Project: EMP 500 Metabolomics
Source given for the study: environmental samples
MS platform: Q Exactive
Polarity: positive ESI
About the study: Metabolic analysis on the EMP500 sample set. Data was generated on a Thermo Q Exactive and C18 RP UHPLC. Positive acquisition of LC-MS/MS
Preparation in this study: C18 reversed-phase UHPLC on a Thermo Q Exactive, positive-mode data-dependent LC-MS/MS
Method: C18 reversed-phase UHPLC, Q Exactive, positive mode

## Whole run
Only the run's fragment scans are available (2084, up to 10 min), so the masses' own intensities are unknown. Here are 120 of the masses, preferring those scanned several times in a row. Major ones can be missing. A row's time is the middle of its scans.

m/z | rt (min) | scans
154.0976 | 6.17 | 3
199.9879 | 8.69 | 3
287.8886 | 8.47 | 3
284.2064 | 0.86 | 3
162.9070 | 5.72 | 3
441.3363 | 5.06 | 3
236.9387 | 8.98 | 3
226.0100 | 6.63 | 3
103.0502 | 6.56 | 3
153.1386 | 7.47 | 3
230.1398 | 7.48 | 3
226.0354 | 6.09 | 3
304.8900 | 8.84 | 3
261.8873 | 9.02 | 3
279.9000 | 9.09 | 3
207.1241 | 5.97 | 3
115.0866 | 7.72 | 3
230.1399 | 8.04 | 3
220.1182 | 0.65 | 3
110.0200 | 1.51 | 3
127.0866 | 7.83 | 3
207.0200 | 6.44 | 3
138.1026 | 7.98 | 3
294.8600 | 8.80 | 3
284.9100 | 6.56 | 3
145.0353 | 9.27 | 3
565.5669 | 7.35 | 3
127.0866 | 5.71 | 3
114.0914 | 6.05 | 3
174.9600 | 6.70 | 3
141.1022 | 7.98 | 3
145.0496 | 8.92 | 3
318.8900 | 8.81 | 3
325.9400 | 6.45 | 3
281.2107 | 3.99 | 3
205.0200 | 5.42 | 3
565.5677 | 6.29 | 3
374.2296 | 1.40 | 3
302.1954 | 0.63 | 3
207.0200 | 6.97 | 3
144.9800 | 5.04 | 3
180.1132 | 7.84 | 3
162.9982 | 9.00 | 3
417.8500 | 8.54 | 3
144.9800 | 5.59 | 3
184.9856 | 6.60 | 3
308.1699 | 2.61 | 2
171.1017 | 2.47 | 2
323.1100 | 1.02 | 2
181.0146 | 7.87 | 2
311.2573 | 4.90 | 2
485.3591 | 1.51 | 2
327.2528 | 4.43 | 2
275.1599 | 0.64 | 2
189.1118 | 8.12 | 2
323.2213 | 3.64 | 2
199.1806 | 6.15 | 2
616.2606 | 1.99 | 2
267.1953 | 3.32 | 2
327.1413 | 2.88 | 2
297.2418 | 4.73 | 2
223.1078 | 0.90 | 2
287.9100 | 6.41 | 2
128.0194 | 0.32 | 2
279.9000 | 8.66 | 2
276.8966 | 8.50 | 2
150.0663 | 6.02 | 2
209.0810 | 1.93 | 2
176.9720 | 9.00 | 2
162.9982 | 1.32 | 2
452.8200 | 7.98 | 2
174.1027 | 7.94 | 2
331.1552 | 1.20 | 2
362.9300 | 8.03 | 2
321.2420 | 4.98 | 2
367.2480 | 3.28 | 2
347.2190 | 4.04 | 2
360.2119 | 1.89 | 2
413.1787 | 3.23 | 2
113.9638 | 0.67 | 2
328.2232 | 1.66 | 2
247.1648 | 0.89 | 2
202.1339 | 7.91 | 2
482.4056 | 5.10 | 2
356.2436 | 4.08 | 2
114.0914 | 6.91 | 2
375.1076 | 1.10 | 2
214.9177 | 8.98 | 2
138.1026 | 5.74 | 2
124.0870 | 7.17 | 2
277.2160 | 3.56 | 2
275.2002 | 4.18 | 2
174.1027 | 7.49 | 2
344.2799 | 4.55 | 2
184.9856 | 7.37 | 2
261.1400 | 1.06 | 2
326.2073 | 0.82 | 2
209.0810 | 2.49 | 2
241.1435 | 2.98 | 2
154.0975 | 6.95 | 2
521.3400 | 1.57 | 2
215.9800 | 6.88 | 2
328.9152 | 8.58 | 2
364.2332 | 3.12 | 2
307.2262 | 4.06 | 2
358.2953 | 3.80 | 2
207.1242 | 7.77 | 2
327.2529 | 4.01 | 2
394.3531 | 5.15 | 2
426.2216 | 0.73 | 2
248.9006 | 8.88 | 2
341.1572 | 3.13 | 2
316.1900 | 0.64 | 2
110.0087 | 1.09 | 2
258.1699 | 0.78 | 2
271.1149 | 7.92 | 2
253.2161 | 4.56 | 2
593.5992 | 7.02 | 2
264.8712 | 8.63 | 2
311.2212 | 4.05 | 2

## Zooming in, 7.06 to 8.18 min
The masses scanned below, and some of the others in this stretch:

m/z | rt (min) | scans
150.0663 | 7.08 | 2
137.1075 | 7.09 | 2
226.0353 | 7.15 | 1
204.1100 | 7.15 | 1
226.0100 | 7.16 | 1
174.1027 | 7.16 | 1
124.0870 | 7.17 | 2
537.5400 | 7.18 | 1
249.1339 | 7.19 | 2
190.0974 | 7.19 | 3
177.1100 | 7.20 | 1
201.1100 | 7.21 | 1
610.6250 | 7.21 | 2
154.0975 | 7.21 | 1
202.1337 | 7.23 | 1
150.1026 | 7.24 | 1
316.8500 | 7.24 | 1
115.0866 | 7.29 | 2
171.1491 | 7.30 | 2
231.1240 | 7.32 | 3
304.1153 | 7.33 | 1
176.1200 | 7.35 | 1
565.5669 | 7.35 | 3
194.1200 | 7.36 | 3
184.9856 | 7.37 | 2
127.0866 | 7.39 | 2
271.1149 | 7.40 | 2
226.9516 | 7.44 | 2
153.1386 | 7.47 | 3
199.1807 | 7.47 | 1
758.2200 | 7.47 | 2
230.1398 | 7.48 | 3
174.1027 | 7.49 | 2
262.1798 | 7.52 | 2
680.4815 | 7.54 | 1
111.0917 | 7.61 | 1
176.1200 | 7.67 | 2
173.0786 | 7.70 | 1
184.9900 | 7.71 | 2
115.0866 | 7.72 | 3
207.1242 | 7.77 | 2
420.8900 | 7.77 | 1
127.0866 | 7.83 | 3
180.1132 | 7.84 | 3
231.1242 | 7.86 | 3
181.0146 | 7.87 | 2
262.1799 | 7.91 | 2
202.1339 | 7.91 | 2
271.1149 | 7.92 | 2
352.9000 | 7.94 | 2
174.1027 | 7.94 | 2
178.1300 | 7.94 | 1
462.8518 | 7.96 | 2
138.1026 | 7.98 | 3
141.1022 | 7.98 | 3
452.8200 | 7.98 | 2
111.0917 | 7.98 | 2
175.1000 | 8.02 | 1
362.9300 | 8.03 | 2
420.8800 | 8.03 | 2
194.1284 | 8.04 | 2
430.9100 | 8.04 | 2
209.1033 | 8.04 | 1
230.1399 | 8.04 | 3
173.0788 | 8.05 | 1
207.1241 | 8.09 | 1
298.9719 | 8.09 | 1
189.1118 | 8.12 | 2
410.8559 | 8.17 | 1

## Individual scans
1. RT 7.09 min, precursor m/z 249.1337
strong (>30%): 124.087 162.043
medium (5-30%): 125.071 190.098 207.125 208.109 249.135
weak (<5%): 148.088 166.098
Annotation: Best ion formula, uncertain: C12H17N4O2+. This ion alone may not settle the call. Confidence 0.51.
Peak assignments: 124.087 C6H10N3+ loss of C6H7NO2; 125.071 C6H9N2O+ loss of C6H8N2O; 148.088 C8H10N3+ loss of C4H7NO2; 162.043 C8H6N2O2+•; 166.098 C8H12N3O+ loss of C4H5NO; 190.098 C10H12N3O+ loss of C2H5NO; 207.125 C10H15N4O+ loss of C2H2O; 208.109 C10H14N3O2+ loss of C2H3N; 249.135 C12H17N4O2+ precursor

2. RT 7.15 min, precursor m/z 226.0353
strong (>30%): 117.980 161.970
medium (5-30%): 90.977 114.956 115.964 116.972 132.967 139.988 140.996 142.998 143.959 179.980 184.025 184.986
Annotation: Reads as inorganic or metal-containing ion. Confidence 0.80.

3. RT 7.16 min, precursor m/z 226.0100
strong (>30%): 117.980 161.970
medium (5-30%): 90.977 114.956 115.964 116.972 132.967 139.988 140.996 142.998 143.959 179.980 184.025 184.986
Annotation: Reads as inorganic or metal-containing ion. Confidence 0.80.

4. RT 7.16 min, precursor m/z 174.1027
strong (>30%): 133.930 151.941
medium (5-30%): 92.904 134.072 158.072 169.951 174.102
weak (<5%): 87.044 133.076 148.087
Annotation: Best ion formula, uncertain: C10H12N3+. A better scan would help confirm this. Some main peaks are unassigned, so the spectrum may be mixed.

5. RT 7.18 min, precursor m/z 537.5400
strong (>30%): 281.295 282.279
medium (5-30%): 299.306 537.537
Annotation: [M+H]+ of C34H68N2O2; probably N-[2-(hexadecanoylamino)ethyl]hexadecanamide, CCCCCCCCCCCCCCCC(=O)NCCNC(=O)CCCCCCCCCCCCCCC or a near isomer. Confidence 0.71.
Peak assignments: 281.295 C18H37N2+; 282.279 C18H36NO+; 299.306 C18H39N2O+; 537.537 C34H69N2O2+ precursor

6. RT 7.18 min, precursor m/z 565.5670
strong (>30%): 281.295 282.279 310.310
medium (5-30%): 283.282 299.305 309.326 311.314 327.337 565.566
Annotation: [M+H]+ of C36H72N2O2; probably N-[2-(hexadecanoylamino)ethyl]octadecanamide, CCCCCCCCCCCCCCCCCC(=O)NCCNC(=O)CCCCCCCCCCCCCCC or a near isomer. Confidence 0.73. Class: Fatty Acyls.
Peak assignments: 281.295 C18H37N2+; 282.279 C18H36NO+; 299.305 C18H39N2O+; 309.326 C20H41N2+; 310.310 C20H40NO+; 327.337 C20H43N2O+; 565.566 C36H73N2O2+ precursor

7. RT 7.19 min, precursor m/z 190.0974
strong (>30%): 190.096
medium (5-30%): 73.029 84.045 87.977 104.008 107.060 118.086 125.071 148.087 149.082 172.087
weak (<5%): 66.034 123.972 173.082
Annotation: The ion is C10H12N3O+. Confidence 0.99.
Peak assignments: 66.034 C4H4N+ loss of C6H8N2O; 84.045 C4H6NO+ loss of C6H6N2; 107.060 C6H7N2+ loss of C4H5NO; 125.071 C6H9N2O+ loss of C4H3N; 148.087 C8H10N3+ loss of C2H2O; 172.087 C10H10N3+ loss of H2O; 190.096 C10H12N3O+ precursor
Chance of each structure for C10H11N3O [M+H]+: Cc1cc(C)n2c(=O)cc(C)nc2n1 (in silico) (0.12); not listed (0.88)

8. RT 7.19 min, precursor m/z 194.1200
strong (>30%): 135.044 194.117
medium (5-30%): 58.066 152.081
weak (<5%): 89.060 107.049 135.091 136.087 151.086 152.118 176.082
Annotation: C11H16NO2+; most likely C11H15NO2 as [M+H]+. No structure assigned. Confidence 0.88.
Peak assignments: 58.066 C3H8N+ loss of C8H8O2; 107.049 C7H7O+ loss of C4H9NO; 135.044 C8H7O2+ loss of C3H9N; 194.117 C11H16NO2+ precursor

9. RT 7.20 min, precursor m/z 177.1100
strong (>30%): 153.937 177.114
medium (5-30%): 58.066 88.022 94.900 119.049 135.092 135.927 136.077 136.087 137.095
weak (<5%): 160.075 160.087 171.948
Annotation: Fragments with one fitting formula: 58.066 C3H8N+. No confident formula. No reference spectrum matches.

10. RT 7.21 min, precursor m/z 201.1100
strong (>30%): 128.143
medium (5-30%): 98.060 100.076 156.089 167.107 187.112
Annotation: Mass differences fit CH3NO to 156.089. No confident formula. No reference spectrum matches.

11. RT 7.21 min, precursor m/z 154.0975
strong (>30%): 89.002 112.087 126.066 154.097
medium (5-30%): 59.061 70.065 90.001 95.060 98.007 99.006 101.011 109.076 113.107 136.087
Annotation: C7H12N3O+; most likely C7H11N3O as [M+H]+. No structure assigned. Confidence 0.85.
Peak assignments: 59.061 C2H7N2+ loss of C5H5NO; 70.065 C4H8N+ loss of C3H4N2O; 95.060 C5H7N2+ loss of C2H5NO; 109.076 C6H9N2+ loss of CH3NO; 112.087 C5H10N3+ loss of C2H2O; 126.066 C5H8N3O+ loss of C2H4; 136.087 C7H10N3+ loss of H2O; 154.097 C7H12N3O+ precursor
Chance of each structure for C7H11N3O [M+H]+: N-Acetylhistamine, CC(=O)NCCc1c[nH]cn1 (0.34); not listed (0.66)

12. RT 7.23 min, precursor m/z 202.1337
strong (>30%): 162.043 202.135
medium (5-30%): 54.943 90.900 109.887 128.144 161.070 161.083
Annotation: Best ion formula, uncertain: C12H16N3+. A better scan would help confirm this.

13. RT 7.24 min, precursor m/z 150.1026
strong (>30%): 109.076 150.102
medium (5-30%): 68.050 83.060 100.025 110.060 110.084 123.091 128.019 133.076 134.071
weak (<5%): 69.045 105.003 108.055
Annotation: The ion is C8H12N3+. Confidence 0.99.
Peak assignments: 68.050 C4H6N+ loss of C4H6N2; 69.045 C3H5N2+ loss of C5H7N; 83.060 C4H7N2+ loss of C4H5N; 108.055 C5H6N3+ loss of C3H6; 109.076 C6H9N2+ loss of C2H3N; 123.091 C7H11N2+ loss of HCN; 133.076 C8H9N2+ loss of NH3; 134.071 C7H8N3+ loss of CH4; 150.102 C8H12N3+ precursor

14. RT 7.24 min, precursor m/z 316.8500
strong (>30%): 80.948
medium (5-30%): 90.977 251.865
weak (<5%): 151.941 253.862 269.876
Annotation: Reads as inorganic or metal-containing ion. Confidence 0.80.

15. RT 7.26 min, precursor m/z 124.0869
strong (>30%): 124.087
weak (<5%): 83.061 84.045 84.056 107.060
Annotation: The ion is C6H10N3+. Confidence 1.00.
Peak assignments: 83.061 C4H7N2+ loss of C2H3N; 84.056 C3H6N3+ loss of C3H4; 107.060 C6H7N2+ loss of NH3; 124.087 C6H10N3+ precursor

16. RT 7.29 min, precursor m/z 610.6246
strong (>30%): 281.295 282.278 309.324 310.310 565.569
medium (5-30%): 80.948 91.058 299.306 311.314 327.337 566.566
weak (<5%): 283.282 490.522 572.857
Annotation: Best ion formula, uncertain: C38H80N3O2+. This ion alone may not settle the call. Confidence 0.88.
Peak assignments: 281.295 C18H37N2+; 282.278 C18H36NO+; 299.306 C18H39N2O+; 310.310 C20H40NO+; 327.337 C20H43N2O+; 565.569 C36H73N2O2+ loss of C2H7N; 566.566 C35H72N3O2+ loss of C3H8

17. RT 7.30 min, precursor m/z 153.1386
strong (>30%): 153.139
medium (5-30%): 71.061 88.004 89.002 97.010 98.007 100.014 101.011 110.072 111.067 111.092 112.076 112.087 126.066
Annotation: Best ion formula, uncertain: C9H17N2+. A better scan would help confirm this.

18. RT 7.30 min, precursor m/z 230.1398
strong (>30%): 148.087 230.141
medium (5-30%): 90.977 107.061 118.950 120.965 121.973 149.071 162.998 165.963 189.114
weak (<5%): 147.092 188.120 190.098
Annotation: Best ion formula, uncertain: C12H16N5+. A better scan would help confirm this.

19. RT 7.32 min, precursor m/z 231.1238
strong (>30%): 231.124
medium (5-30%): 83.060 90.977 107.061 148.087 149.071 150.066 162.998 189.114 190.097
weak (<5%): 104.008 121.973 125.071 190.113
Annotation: The ion is C12H15N4O+. A better scan would help confirm this. Confidence 0.97.
Peak assignments: 83.060 C4H7N2+ loss of C8H8N2O; 107.061 C6H7N2+ loss of C6H8N2O; 125.071 C6H9N2O+ loss of C6H6N2; 148.087 C8H10N3+ loss of C4H5NO; 149.071 C8H9N2O+ loss of C4H6N2; 150.066 C7H8N3O+ loss of C5H7N; 189.114 C10H13N4+ loss of C2H2O; 190.097 C10H12N3O+ loss of C2H3N; 231.124 C12H15N4O+ precursor

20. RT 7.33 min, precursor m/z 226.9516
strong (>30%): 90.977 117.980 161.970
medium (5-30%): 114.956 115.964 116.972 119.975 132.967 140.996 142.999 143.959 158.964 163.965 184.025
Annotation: Reads as salt cluster ion. Confidence 0.80.

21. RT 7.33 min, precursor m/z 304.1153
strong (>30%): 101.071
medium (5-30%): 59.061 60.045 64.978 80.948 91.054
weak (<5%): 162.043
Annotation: Fragments with one fitting formula: 101.071 C4H9N2O+, 91.054 C7H7+, 60.045 C2H6NO+, 59.061 C2H7N2+. Formula candidates: C12H14N7O3+ 0.12. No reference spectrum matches.

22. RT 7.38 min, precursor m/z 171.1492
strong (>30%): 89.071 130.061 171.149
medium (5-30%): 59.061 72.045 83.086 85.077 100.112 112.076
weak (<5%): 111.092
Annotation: C9H19N2O+; most likely C9H18N2O as [M+H]+. No structure assigned.

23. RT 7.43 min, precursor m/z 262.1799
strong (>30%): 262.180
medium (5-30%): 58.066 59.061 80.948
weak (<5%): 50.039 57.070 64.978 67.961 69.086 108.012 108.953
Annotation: Best ion formula, uncertain: C16H24NO2+. A better scan would help confirm this. Confidence 0.67.
Peak assignments: 57.070 C4H9+; 58.066 C3H8N+; 262.180 C16H24NO2+ precursor
Chance of each structure for C16H25NO3 [M+H-H2O]+: Axomadol, COc1cccc(C2(O)CC(O)CCC2CN(C)C)c1 (0.26); not listed (0.74)

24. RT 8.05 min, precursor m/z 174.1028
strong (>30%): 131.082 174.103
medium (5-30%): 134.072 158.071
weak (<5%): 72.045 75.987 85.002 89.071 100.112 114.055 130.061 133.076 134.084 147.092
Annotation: Best ion formula, uncertain: C10H12N3+. A better scan would help confirm this.

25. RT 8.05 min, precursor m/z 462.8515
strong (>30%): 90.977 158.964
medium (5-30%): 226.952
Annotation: Reads as salt cluster ion (C4H8O10Cl2Na6K+). Confidence 0.87.

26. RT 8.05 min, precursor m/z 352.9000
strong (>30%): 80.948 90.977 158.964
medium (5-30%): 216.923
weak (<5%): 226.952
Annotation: Reads as inorganic or metal-containing ion. Confidence 0.80.

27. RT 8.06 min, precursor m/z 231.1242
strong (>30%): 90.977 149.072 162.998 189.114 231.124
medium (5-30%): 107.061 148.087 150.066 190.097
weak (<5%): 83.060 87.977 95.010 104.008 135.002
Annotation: The ion is C12H15N4O+. A better scan would help confirm this. Confidence 0.97.
Peak assignments: 83.060 C4H7N2+ loss of C8H8N2O; 107.061 C6H7N2+ loss of C6H8N2O; 148.087 C8H10N3+ loss of C4H5NO; 149.072 C8H9N2O+ loss of C4H6N2; 150.066 C7H8N3O+ loss of C5H7N; 189.114 C10H13N4+ loss of C2H2O; 190.097 C10H12N3O+ loss of C2H3N; 231.124 C12H15N4O+ precursor

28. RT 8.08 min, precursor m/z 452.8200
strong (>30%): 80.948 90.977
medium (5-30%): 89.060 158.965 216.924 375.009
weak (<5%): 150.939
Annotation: Reads as inorganic or metal-containing ion. Confidence 0.80.

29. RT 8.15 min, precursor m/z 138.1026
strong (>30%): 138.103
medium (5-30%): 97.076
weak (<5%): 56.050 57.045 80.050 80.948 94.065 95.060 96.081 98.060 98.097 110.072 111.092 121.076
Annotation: Best ion formula, uncertain: C7H12N3+. Confidence 0.80.
Peak assignments: 56.050 C3H6N+ loss of C4H6N2; 57.045 C2H5N2+ loss of C5H7N; 80.050 C5H6N+ loss of C2H6N2; 94.065 C6H8N+ loss of CH4N2; 95.060 C5H7N2+ loss of C2H5N; 96.081 C6H10N+ loss of CH2N2; 97.076 C5H9N2+ loss of C2H3N; 98.097 C6H12N+ loss of CN2; 110.072 C5H8N3+ loss of C2H4; 111.092 C6H11N2+ loss of HCN; 121.076 C7H9N2+ loss of NH3; 138.103 C7H12N3+ precursor

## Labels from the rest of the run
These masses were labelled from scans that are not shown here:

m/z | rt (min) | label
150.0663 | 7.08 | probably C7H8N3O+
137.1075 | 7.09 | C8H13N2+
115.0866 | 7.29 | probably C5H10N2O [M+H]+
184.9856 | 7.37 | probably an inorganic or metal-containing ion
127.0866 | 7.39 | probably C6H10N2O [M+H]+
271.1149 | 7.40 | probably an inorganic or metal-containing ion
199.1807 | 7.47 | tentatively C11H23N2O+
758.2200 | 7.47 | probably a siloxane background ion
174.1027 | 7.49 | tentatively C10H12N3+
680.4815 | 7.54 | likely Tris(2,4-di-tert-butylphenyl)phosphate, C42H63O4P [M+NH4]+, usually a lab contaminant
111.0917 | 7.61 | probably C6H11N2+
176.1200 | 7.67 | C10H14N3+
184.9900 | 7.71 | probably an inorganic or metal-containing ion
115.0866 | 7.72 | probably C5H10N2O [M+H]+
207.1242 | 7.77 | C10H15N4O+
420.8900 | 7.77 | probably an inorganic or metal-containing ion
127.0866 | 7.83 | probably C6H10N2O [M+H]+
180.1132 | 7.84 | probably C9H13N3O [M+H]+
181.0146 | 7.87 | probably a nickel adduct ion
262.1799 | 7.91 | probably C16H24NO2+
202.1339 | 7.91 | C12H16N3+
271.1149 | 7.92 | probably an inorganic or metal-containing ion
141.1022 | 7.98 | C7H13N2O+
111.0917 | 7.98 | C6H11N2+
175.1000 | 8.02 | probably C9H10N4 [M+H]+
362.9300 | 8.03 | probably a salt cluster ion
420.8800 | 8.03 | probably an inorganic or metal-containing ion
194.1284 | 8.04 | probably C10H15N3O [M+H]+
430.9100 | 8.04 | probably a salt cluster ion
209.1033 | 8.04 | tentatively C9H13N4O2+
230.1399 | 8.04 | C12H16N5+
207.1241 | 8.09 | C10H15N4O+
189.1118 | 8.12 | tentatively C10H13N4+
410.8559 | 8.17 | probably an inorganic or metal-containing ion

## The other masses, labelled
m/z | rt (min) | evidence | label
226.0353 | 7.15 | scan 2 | probably an inorganic or metal-containing ion
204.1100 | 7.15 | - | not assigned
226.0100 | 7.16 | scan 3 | probably an inorganic or metal-containing ion
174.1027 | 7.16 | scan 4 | tentatively C10H12N3+ (the spectrum may be mixed)
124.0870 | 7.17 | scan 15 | C6H10N3+
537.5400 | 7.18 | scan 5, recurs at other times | likely N-[2-(hexadecanoylamino)ethyl]hexadecanamide or an isomer, C34H68N2O2 [M+H]+, usually a lab contaminant (perhaps background, or a peak's tail)
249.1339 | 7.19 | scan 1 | tentatively C12H17N4O2+
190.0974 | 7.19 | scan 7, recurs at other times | C10H12N3O+ (perhaps background, or a peak's tail)
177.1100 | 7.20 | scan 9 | not assigned
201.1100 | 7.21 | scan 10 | not assigned
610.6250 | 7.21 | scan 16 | tentatively C38H80N3O2+
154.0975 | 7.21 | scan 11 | probably C7H11N3O [M+H]+
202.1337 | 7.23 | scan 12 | tentatively C12H16N3+
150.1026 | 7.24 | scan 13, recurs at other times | C8H12N3+ (perhaps background, or a peak's tail)
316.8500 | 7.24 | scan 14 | probably an inorganic or metal-containing ion
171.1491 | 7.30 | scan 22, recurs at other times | probably C9H18N2O [M+H]+ (perhaps background, or a peak's tail)
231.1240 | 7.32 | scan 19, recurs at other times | probably C12H15N4O+ (perhaps background, or a peak's tail)
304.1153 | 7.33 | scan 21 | not assigned
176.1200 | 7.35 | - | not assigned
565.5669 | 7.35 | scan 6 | likely N-[2-(hexadecanoylamino)ethyl]octadecanamide or an isomer, C36H72N2O2 [M+H]+, usually a lab contaminant
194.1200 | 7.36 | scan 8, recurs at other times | probably C11H15NO2 [M+H]+ (perhaps background, or a peak's tail)
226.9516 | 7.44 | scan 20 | probably a salt cluster ion
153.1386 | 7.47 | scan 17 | tentatively C9H17N2+
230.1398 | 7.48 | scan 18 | tentatively C12H16N5+
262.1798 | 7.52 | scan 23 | tentatively C16H24NO2+
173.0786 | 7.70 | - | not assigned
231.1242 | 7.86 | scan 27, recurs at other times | probably C12H15N4O+ (perhaps background, or a peak's tail)
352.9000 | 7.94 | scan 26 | probably an inorganic or metal-containing ion
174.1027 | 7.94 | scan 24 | tentatively C10H12N3+
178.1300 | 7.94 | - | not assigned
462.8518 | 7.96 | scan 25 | probably a salt cluster ion
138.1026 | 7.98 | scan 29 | tentatively C7H12N3+
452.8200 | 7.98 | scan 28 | probably an inorganic or metal-containing ion
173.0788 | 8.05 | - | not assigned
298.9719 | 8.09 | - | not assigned